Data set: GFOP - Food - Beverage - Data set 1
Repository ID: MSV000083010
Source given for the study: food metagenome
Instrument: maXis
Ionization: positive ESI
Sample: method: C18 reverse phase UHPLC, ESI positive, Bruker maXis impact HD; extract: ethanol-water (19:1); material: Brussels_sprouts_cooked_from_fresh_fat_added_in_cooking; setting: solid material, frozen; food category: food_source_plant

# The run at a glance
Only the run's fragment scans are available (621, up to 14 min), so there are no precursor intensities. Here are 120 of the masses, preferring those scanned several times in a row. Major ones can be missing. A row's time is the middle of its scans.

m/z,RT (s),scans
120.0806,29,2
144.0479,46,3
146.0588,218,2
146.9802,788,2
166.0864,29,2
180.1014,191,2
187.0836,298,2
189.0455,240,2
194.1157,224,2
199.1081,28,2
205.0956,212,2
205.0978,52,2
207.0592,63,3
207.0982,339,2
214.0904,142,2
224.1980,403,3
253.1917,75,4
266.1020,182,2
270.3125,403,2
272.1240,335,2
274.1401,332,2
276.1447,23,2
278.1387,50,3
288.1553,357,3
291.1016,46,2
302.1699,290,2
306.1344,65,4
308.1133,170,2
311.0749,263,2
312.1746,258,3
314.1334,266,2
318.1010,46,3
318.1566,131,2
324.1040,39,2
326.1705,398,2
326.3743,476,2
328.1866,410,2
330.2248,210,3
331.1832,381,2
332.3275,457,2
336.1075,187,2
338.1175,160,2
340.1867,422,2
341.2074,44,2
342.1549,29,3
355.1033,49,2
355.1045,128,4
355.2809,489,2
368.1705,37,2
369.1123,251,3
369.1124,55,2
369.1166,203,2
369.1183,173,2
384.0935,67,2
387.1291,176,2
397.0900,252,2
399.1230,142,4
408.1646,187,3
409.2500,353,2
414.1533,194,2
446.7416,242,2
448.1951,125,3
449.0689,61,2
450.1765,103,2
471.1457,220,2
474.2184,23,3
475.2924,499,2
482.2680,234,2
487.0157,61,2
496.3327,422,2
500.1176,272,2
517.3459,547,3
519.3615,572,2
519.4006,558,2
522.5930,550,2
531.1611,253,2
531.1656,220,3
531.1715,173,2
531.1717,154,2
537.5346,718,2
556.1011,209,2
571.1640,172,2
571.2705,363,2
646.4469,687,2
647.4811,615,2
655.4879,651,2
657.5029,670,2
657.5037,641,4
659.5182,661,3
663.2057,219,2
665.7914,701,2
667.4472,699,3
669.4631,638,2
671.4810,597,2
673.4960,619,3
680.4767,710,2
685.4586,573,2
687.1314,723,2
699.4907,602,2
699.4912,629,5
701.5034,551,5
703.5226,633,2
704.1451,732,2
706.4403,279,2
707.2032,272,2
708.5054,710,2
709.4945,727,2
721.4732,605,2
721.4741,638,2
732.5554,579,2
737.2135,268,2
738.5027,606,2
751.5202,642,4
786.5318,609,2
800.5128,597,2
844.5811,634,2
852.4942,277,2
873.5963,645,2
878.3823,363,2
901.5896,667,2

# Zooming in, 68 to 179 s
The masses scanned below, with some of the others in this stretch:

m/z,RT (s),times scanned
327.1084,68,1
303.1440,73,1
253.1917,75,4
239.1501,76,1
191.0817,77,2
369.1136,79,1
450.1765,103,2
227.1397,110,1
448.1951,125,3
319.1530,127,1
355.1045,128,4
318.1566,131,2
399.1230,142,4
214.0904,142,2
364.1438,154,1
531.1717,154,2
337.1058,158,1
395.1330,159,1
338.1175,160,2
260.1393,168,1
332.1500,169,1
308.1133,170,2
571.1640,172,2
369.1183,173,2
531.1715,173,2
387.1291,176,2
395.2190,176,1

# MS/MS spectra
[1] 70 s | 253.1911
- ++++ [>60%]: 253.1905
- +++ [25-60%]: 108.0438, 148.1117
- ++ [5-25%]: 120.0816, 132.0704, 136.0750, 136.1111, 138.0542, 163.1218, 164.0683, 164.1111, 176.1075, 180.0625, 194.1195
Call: Tentative composition C14H25N2O2+. A better scan would help confirm this.
Annotated peaks: m/z 253.1905 C14H25N2O2+ precursor; m/z 176.1075 C11H14NO+; m/z 163.1218 C10H15N2+; m/z 148.1117 C10H14N+; m/z 138.0542 C7H8NO2+; m/z 136.1111 C9H14N+; m/z 136.0750 C8H10NO+; m/z 120.0816 C8H10N+; m/z 108.0438 C6H6NO+

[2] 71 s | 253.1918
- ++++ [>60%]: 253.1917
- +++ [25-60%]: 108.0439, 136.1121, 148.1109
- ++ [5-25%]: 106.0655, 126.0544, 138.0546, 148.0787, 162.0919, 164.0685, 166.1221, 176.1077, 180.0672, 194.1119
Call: Tentative composition C14H25N2O2+. A better scan would help confirm this.
Annotated peaks: m/z 253.1917 C14H25N2O2+ precursor; m/z 176.1077 C11H14NO+; m/z 166.1221 C10H16NO+; m/z 148.1109 C10H14N+; m/z 138.0546 C7H8NO2+; m/z 136.1121 C9H14N+; m/z 126.0544 C6H8NO2+; m/z 108.0439 C6H6NO+; m/z 106.0655 C7H8N+

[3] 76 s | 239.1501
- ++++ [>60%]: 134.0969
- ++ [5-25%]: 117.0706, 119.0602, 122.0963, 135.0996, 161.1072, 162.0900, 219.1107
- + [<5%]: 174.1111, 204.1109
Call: Ion formula C11H19N4O2+; adduct and structure open.
Annotated peaks: m/z 204.1109 C11H14N3O+; m/z 162.0900 C10H12NO+; m/z 161.1072 C10H13N2+; m/z 134.0969 C9H12N+; m/z 122.0963 C8H12N+; m/z 119.0602 C7H7N2+; m/z 117.0706 C9H9+

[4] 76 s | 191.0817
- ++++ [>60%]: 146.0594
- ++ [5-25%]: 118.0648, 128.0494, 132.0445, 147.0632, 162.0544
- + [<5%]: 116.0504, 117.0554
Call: Ion C10H11N2O2+, likely [M+H]+ of C10H10N2O2; structure open.
Annotated peaks: m/z 162.0544 C9H8NO2+; m/z 146.0594 C9H8NO+; m/z 132.0445 C8H6NO+; m/z 128.0494 C9H6N+; m/z 118.0648 C8H8N+

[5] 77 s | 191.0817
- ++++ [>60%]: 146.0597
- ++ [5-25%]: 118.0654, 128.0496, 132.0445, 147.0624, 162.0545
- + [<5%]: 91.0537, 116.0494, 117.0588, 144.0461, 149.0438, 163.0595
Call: Ion C10H11N2O2+, likely [M+H]+ of C10H10N2O2; structure open.
Annotated peaks: m/z 162.0545 C9H8NO2+; m/z 146.0597 C9H8NO+; m/z 132.0445 C8H6NO+; m/z 128.0496 C9H6N+; m/z 118.0654 C8H8N+; m/z 116.0494 C8H6N+

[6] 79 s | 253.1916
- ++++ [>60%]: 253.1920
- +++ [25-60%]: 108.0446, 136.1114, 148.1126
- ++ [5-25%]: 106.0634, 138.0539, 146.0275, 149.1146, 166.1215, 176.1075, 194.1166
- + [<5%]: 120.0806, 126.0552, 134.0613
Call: Tentative composition C14H25N2O2+. A better scan would help confirm this.
Annotated peaks: m/z 253.1920 C14H25N2O2+ precursor; m/z 194.1166 C11H16NO2+; m/z 176.1075 C11H14NO+; m/z 166.1215 C10H16NO+; m/z 148.1126 C10H14N+; m/z 138.0539 C7H8NO2+; m/z 136.1114 C9H14N+; m/z 134.0613 C8H8NO+; m/z 126.0552 C6H8NO2+; m/z 120.0806 C8H10N+; m/z 108.0446 C6H6NO+; m/z 106.0634 C7H8N+

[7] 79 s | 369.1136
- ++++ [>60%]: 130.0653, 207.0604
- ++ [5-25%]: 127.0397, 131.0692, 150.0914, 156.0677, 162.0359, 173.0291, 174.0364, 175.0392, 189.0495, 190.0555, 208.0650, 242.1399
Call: [M+H]+ of C16H20N2O6S, probably 3-Indolylmethyldesulfoglucosinolate, OCC1OC(SC(Cc2c[nH]c3ccccc23)=NO)C(O)C(O)C1O.
Annotated peaks: m/z 174.0364 C10H8NS+; m/z 162.0359 C9H8NS+; m/z 150.0914 C9H12NO+; m/z 130.0653 C9H8N+ indolylmethyl (quinolinium); m/z 127.0397 C6H7O3+
Structure candidates for C16H20N2O6S [M+H]+, most likely first: 3-Indolylmethyldesulfoglucosinolate, OCC1OC(SC(Cc2c[nH]c3ccccc23)=NO)C(O)C(O)C1O, p=0.75; something else, p=0.25

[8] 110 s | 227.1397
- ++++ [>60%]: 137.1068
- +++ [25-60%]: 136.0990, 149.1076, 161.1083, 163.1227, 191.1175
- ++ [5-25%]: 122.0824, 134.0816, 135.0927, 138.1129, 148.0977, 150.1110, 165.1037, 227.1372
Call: Ion C11H19N2O3+, likely [M+H]+ of C11H18N2O3; structure open. Likely class: Diazines.
Annotated peaks: m/z 227.1372 C11H19N2O3+ precursor; m/z 191.1175 C11H15N2O+; m/z 165.1037 C9H13N2O+; m/z 163.1227 C10H15N2+; m/z 161.1083 C10H13N2+; m/z 149.1076 C9H13N2+; m/z 148.0977 C6H14NO3+; m/z 137.1068 C8H13N2+; m/z 135.0927 C8H11N2+; m/z 134.0816 C5H12NO3+; m/z 122.0824 C4H12NO3+

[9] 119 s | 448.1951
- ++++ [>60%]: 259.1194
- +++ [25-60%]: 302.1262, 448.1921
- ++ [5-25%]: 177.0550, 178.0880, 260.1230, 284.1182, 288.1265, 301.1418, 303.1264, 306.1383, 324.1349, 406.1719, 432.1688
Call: Tentatively NC1=NC2NCC(CNc3ccc(C(=O)NC(CCC(=O)O)C(=O)O)cc3)NC2C(=O)N1 (C19H25N7O6, [M+H]+). Likely class: Carboxylic acids and derivatives.
Annotated peaks: m/z 448.1921 C19H26N7O6+ precursor; m/z 406.1719 C18H24N5O6+; m/z 306.1383 C10H20N5O6+; m/z 302.1262 C14H16N5O3+; m/z 177.0550 C10H9O3+
Structure candidates for C19H25N7O6 [M+H]+, most likely first: NC1=NC2NCC(CNc3ccc(C(=O)NC(CCC(=O)O)C(=O)O)cc3)NC2C(=O)N1, p=0.56; something else, p=0.44

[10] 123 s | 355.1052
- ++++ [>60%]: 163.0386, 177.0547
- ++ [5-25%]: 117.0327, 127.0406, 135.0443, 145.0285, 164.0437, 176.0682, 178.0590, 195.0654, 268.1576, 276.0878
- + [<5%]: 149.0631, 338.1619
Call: [M+H]+ of C16H18O9; probably Chlorogenic Acid, O=C(C=Cc1ccc(O)c(O)c1)OC1CC(O)(C(=O)O)CC(O)C1O or a near isomer.
Annotated peaks: m/z 195.0654 C10H11O4+; m/z 177.0547 C10H9O3+; m/z 163.0386 C9H7O3+; m/z 145.0285 C9H5O2+; m/z 135.0443 C8H7O2+; m/z 117.0327 C8H5O+
Structure candidates for C16H18O9 [M+H]+, most likely first: Chlorogenic Acid, O=C(C=Cc1ccc(O)c(O)c1)OC1CC(O)(C(=O)O)CC(O)C1O, p=0.38; Cryptochlorogenic acid, O=C(C=Cc1ccc(O)c(O)c1)OC1C(O)CC(O)(C(=O)O)CC1O, p=0.03; 1-Caffeoylquinic acid, O=C(C=Cc1ccc(O)c(O)c1)OC1(C(=O)O)CC(O)C(O)C(O)C1, p=0.03; something else, p=0.56

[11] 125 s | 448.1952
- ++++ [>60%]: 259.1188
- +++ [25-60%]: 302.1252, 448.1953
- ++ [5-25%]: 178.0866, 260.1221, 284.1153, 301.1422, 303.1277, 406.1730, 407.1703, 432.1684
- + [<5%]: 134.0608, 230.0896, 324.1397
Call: Tentatively NC1=NC2NCC(CNc3ccc(C(=O)NC(CCC(=O)O)C(=O)O)cc3)NC2C(=O)N1 (C19H25N7O6, [M+H]+). Likely class: Carboxylic acids and derivatives.
Annotated peaks: m/z 448.1953 C19H26N7O6+ precursor; m/z 407.1703 C17H23N6O6+; m/z 406.1730 C18H24N5O6+; m/z 302.1252 C14H16N5O3+; m/z 178.0866 C10H12NO2+
Structure candidates for C19H25N7O6 [M+H]+, most likely first: NC1=NC2NCC(CNc3ccc(C(=O)NC(CCC(=O)O)C(=O)O)cc3)NC2C(=O)N1, p=0.56; something else, p=0.44

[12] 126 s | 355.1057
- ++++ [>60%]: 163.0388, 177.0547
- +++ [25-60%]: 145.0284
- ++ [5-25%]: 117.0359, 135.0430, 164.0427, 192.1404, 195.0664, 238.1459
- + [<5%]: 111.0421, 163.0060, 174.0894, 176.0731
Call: [M+H]+ of C16H18O9; probably Chlorogenic Acid, O=C(C=Cc1ccc(O)c(O)c1)OC1CC(O)(C(=O)O)CC(O)C1O or a near isomer.
Annotated peaks: m/z 195.0664 C10H11O4+; m/z 177.0547 C10H9O3+; m/z 163.0388 C9H7O3+; m/z 145.0284 C9H5O2+; m/z 135.0430 C8H7O2+; m/z 111.0421 C6H7O2+
Structure candidates for C16H18O9 [M+H]+, most likely first: Chlorogenic Acid, O=C(C=Cc1ccc(O)c(O)c1)OC1CC(O)(C(=O)O)CC(O)C1O, p=0.38; Cryptochlorogenic acid, O=C(C=Cc1ccc(O)c(O)c1)OC1C(O)CC(O)(C(=O)O)CC1O, p=0.03; 1-Caffeoylquinic acid, O=C(C=Cc1ccc(O)c(O)c1)OC1(C(=O)O)CC(O)C(O)C(O)C1, p=0.03; something else, p=0.56

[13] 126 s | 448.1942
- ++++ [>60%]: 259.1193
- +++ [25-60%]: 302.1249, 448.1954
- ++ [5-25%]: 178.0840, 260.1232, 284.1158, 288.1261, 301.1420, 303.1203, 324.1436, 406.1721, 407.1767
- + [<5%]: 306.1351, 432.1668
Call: Tentatively NC1=NC2NCC(CNc3ccc(C(=O)NC(CCC(=O)O)C(=O)O)cc3)NC2C(=O)N1 (C19H25N7O6, [M+H]+). Likely class: Carboxylic acids and derivatives.
Annotated peaks: m/z 448.1954 C19H26N7O6+ precursor; m/z 406.1721 C18H24N5O6+; m/z 302.1249 C14H16N5O3+; m/z 284.1158 C14H14N5O2+
Structure candidates for C19H25N7O6 [M+H]+, most likely first: NC1=NC2NCC(CNc3ccc(C(=O)NC(CCC(=O)O)C(=O)O)cc3)NC2C(=O)N1, p=0.56; something else, p=0.44

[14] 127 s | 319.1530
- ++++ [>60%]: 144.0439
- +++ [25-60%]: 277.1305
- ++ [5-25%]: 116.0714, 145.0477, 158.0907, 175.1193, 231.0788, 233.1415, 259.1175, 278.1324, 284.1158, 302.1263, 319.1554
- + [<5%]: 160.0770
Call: Tentative composition C14H19N6O3+. A better scan would help confirm this.
Annotated peaks: m/z 302.1263 C14H16N5O3+; m/z 284.1158 C14H14N5O2+; m/z 277.1305 C13H17N4O3+; m/z 259.1175 C13H15N4O2+; m/z 233.1415 C12H17N4O+; m/z 175.1193 C6H15N4O2+; m/z 160.0770 C10H10NO+; m/z 144.0439 C9H6NO+; m/z 116.0714 C5H10NO2+

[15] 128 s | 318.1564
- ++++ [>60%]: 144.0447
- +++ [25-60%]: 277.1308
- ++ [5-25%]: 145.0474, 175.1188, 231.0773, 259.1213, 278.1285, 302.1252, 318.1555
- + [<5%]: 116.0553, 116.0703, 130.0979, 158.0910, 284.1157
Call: Tentatively N-(1H-indolyl-3-carbonyl)-arginine (2), N=C(N)NCCCC(NC(=O)c1c[nH]c2ccccc12)C(=O)O (C15H19N5O3, [M+H]+).
Annotated peaks: m/z 318.1555 C15H20N5O3+ precursor; m/z 302.1252 C14H16N5O3+; m/z 277.1308 C13H17N4O3+; m/z 259.1213 C13H15N4O2+; m/z 231.0773 C12H11N2O3+; m/z 175.1188 C6H15N4O2+; m/z 158.0910 C6H12N3O2+; m/z 144.0447 C9H6NO+; m/z 116.0703 C5H10NO2+
Structure candidates for C15H19N5O3 [M+H]+, most likely first: N-(1H-indolyl-3-carbonyl)-arginine (2), N=C(N)NCCCC(NC(=O)c1c[nH]c2ccccc12)C(=O)O, p=0.51; something else, p=0.49

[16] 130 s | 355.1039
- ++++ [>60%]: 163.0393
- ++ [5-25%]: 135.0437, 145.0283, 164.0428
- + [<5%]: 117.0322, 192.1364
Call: [M+H]+ of C16H18O9, probably Chlorogenic Acid, O=C(C=Cc1ccc(O)c(O)c1)OC1CC(O)(C(=O)O)CC(O)C1O. Likely class: Cinnamic acids and derivatives.
Annotated peaks: m/z 163.0393 C9H7O3+ caffeoyl acylium; m/z 145.0283 C9H5O2+; m/z 135.0437 C8H7O2+ (*C=Cc1ccc(O)c(O)c1); m/z 117.0322 C8H5O+
Structure candidates for C16H18O9 [M+H]+, most likely first: Chlorogenic Acid, O=C(C=Cc1ccc(O)c(O)c1)OC1CC(O)(C(=O)O)CC(O)C1O, p=0.87; Cryptochlorogenic acid, O=C(C=Cc1ccc(O)c(O)c1)OC1C(O)CC(O)(C(=O)O)CC1O, p=0.04; something else, p=0.09

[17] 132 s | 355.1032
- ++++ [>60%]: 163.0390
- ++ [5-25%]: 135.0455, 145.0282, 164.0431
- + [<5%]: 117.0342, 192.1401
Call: [M+H]+ of C16H18O9, probably Chlorogenic Acid, O=C(C=Cc1ccc(O)c(O)c1)OC1CC(O)(C(=O)O)CC(O)C1O. Likely class: Cinnamic acids and derivatives.
Annotated peaks: m/z 163.0390 C9H7O3+ caffeoyl acylium; m/z 145.0282 C9H5O2+; m/z 135.0455 C8H7O2+ (*C=Cc1ccc(O)c(O)c1); m/z 117.0342 C8H5O+
Structure candidates for C16H18O9 [M+H]+, most likely first: Chlorogenic Acid, O=C(C=Cc1ccc(O)c(O)c1)OC1CC(O)(C(=O)O)CC(O)C1O, p=0.87; Cryptochlorogenic acid, O=C(C=Cc1ccc(O)c(O)c1)OC1C(O)CC(O)(C(=O)O)CC1O, p=0.04; something else, p=0.09

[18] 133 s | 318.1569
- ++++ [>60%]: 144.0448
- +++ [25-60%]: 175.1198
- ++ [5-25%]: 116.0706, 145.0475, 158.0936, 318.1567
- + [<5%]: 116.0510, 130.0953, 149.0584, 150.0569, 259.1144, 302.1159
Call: Tentatively N-(1H-indolyl-3-carbonyl)-arginine (2), N=C(N)NCCCC(NC(=O)c1c[nH]c2ccccc12)C(=O)O (C15H19N5O3, [M+H]+). Likely class: Carboxylic acids and derivatives.
Annotated peaks: m/z 318.1567 C15H20N5O3+ precursor; m/z 144.0448 C9H6NO+; m/z 130.0953 C5H12N3O+; m/z 116.0706 C5H10NO2+
Structure candidates for C15H19N5O3 [M+H]+, most likely first: N-(1H-indolyl-3-carbonyl)-arginine (2), N=C(N)NCCCC(NC(=O)c1c[nH]c2ccccc12)C(=O)O, p=0.54; something else, p=0.46

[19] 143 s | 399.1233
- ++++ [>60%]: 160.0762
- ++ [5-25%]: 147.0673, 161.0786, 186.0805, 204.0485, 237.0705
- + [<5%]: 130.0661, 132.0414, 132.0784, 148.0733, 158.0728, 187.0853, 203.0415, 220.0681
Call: Ion C17H23N2O7S+, likely [M+H]+ of C17H22N2O7S; structure open.
Annotated peaks: m/z 160.0762 C10H10NO+
Structure candidates for C17H22N2O7S [M+H]+, most likely first: COc1cccc2[nH]cc(CC(=NO)SC3OC(CO)C(O)C(O)C3O)c12, p=0.49; something else, p=0.51

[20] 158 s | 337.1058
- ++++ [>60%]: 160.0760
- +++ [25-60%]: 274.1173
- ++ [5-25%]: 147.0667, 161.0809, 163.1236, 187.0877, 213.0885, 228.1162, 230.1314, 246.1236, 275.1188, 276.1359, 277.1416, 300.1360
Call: Tentative composition C18H18NaO5+. This ion alone may not settle the call. Some main peaks are unassigned, so the spectrum may be mixed.

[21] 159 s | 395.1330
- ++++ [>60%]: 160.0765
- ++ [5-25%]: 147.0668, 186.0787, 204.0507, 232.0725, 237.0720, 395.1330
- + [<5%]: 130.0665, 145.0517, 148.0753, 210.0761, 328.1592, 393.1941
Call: Tentative composition C17H24NaO9+. A better scan would help confirm this. Some main peaks are unassigned, so the spectrum may be mixed.

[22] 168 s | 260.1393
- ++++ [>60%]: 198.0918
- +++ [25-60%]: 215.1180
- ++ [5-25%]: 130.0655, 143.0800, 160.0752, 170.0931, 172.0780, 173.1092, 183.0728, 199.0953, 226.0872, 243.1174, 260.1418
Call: Tentative composition C14H18N3O2+.
Annotated peaks: m/z 215.1180 C13H15N2O+; m/z 198.0918 C13H12NO+; m/z 170.0931 C7H12N3O2+; m/z 160.0752 C10H10NO+; m/z 143.0800 C6H11N2O2+; m/z 130.0655 C9H8N+

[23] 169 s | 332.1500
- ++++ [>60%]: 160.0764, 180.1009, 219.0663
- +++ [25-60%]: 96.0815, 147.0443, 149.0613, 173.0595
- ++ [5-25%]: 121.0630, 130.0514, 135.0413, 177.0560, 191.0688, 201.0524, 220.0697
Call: Tentative composition C18H22NO5+.
Annotated peaks: m/z 219.0663 C12H11O4+; m/z 201.0524 C12H9O3+; m/z 191.0688 C11H11O3+; m/z 180.1009 C10H14NO2+; m/z 177.0560 C10H9O3+; m/z 173.0595 C11H9O2+; m/z 160.0764 C10H10NO+; m/z 147.0443 C9H7O2+; m/z 130.0514 C5H8NO3+; m/z 121.0630 C8H9O+; m/z 96.0815 C6H10N+

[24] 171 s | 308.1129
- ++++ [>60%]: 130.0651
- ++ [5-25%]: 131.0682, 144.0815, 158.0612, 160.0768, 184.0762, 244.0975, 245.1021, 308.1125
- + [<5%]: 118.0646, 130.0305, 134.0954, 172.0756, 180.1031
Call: Ion C15H18NO6+, likely [M+H]+ of C15H17NO6; structure open.
Annotated peaks: m/z 308.1125 C15H18NO6+ precursor; m/z 244.0975 C14H14NO3+; m/z 184.0762 C12H10NO+; m/z 180.1031 C10H14NO2+; m/z 172.0756 C11H10NO+; m/z 160.0768 C10H10NO+; m/z 158.0612 C10H8NO+; m/z 144.0815 C10H10N+; m/z 130.0651 C9H8N+

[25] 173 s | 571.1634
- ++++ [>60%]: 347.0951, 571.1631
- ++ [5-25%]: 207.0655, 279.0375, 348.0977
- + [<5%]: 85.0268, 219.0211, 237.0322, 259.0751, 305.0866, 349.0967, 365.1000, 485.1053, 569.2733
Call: Ion C23H32NaO15+, likely [M+Na]+ of C23H32O15; structure open.
Annotated peaks: m/z 571.1631 C23H32NaO15+ precursor; m/z 207.0655 C11H11O4+
Structure candidates for C23H32O15 [M+Na]+, most likely first: COc1cc(C=CC(=O)OC2OC(COC3OC(CO)C(O)C(O)C3O)C(O)C(O)C2O)cc(OC)c1O (in silico), p=0.13; COc1cc(OC2OC(COC3OC(CO)C(O)C(O)C3O)C(O)C(O)C2O)c2c(c1C)OC(OC)C2=O, p=0.06; COc1cc(C=CC(=O)O)cc(OC)c1OC1OC(COC2OC(CO)C(O)C(O)C2O)C(O)C(O)C1O (in silico), p=0.04; something else, p=0.77

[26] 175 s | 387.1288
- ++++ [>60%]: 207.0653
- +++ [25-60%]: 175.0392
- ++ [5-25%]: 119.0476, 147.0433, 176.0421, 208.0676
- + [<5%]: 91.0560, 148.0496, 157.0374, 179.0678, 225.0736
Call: Ion C17H23O10+, likely [M+H]+ of C17H22O10; structure open. Likely class: Cinnamic acids and derivatives.
Annotated peaks: m/z 207.0653 C11H11O4+; m/z 175.0392 C10H7O3+; m/z 147.0433 C9H7O2+; m/z 119.0476 C8H7O+
Structure candidates for C17H22O10 [M+H]+, most likely first: COc1cc(C=CC(=O)OCC2OC(O)C(O)C(O)C2O)cc(OC)c1O, p=0.11; Sinapoylhexoside, COc1cc(C=CC(=O)OC2OC(CO)C(O)C(O)C2O)cc(OC)c1O, p=0.10; something else, p=0.79

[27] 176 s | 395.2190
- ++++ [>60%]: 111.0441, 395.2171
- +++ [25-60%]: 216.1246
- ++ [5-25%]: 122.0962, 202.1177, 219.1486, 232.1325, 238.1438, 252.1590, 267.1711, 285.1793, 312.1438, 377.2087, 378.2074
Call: Ion C20H31N2O6+, likely [M+H]+ of C20H30N2O6; structure open.
Annotated peaks: m/z 395.2171 C20H31N2O6+ precursor; m/z 377.2087 C20H29N2O5+; m/z 312.1438 C15H22NO6+; m/z 285.1793 C14H25N2O4+; m/z 252.1590 C14H22NO3+; m/z 238.1438 C13H20NO3+; m/z 232.1325 C14H18NO2+; m/z 219.1486 C13H19N2O+; m/z 122.0962 C8H12N+; m/z 111.0441 C6H7O2+

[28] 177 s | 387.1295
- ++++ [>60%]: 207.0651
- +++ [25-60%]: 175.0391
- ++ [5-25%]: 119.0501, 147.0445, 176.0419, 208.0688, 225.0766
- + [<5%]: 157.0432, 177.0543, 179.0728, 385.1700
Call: Ion C17H23O10+, likely [M+H]+ of C17H22O10; structure open. Likely class: Cinnamic acids and derivatives.
Annotated peaks: m/z 225.0766 C11H13O5+; m/z 207.0651 C11H11O4+; m/z 175.0391 C10H7O3+; m/z 147.0445 C9H7O2+; m/z 119.0501 C8H7O+
Structure candidates for C17H22O10 [M+H]+, most likely first: COc1cc(C=CC(=O)OCC2OC(O)C(O)C(O)C2O)cc(OC)c1O, p=0.11; Sinapoylhexoside, COc1cc(C=CC(=O)OC2OC(CO)C(O)C(O)C2O)cc(OC)c1O, p=0.10; something else, p=0.79

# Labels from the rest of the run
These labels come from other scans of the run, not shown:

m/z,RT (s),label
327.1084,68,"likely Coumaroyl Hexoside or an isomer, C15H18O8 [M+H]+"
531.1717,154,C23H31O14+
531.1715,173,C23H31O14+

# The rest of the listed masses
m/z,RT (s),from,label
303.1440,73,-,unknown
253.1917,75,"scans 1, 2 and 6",tentatively C14H25N2O2+
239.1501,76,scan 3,C11H19N4O2+
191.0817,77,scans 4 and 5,probably C10H10N2O2 [M+H]+
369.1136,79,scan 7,"likely 3-Indolylmethyldesulfoglucosinolate, C16H20N2O6S [M+H]+"
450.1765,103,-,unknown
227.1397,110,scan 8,probably C11H18N2O3 [M+H]+
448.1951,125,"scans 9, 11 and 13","tentatively NC1=NC2NCC(CNc3ccc(C(=O)NC(CCC(=O)O)C(=O)O)cc3)NC2C(=O)N1, C19H25N7O6 [M+H]+"
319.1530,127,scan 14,tentatively C14H19N6O3+
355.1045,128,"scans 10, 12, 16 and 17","likely Chlorogenic Acid or an isomer, C16H18O9 [M+H]+"
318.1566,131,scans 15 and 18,"tentatively N-(1H-indolyl-3-carbonyl)-arginine (2), C15H19N5O3 [M+H]+"
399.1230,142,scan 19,probably C17H22N2O7S [M+H]+
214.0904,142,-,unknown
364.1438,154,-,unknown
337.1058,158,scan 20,tentatively C18H18NaO5+ (the spectrum may be mixed)
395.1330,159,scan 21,tentatively C17H24NaO9+ (the spectrum may be mixed)
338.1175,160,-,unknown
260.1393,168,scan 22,tentatively C14H18N3O2+
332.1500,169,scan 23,tentatively C18H22NO5+
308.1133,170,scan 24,probably C15H17NO6 [M+H]+
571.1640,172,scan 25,probably C23H32O15 [M+Na]+
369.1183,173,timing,probably [M+H-H2O]+ of the molecule that gives 387.1291 (C17H22O10)
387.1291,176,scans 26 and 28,probably C17H22O10 [M+H]+
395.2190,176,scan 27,probably C20H30N2O6 [M+H]+

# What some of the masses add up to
- At 176 s, 2 masses probably come from one molecule, C17H22O10: 387.1291 [M+H]+ and 369.1183 [M+H-H2O]+.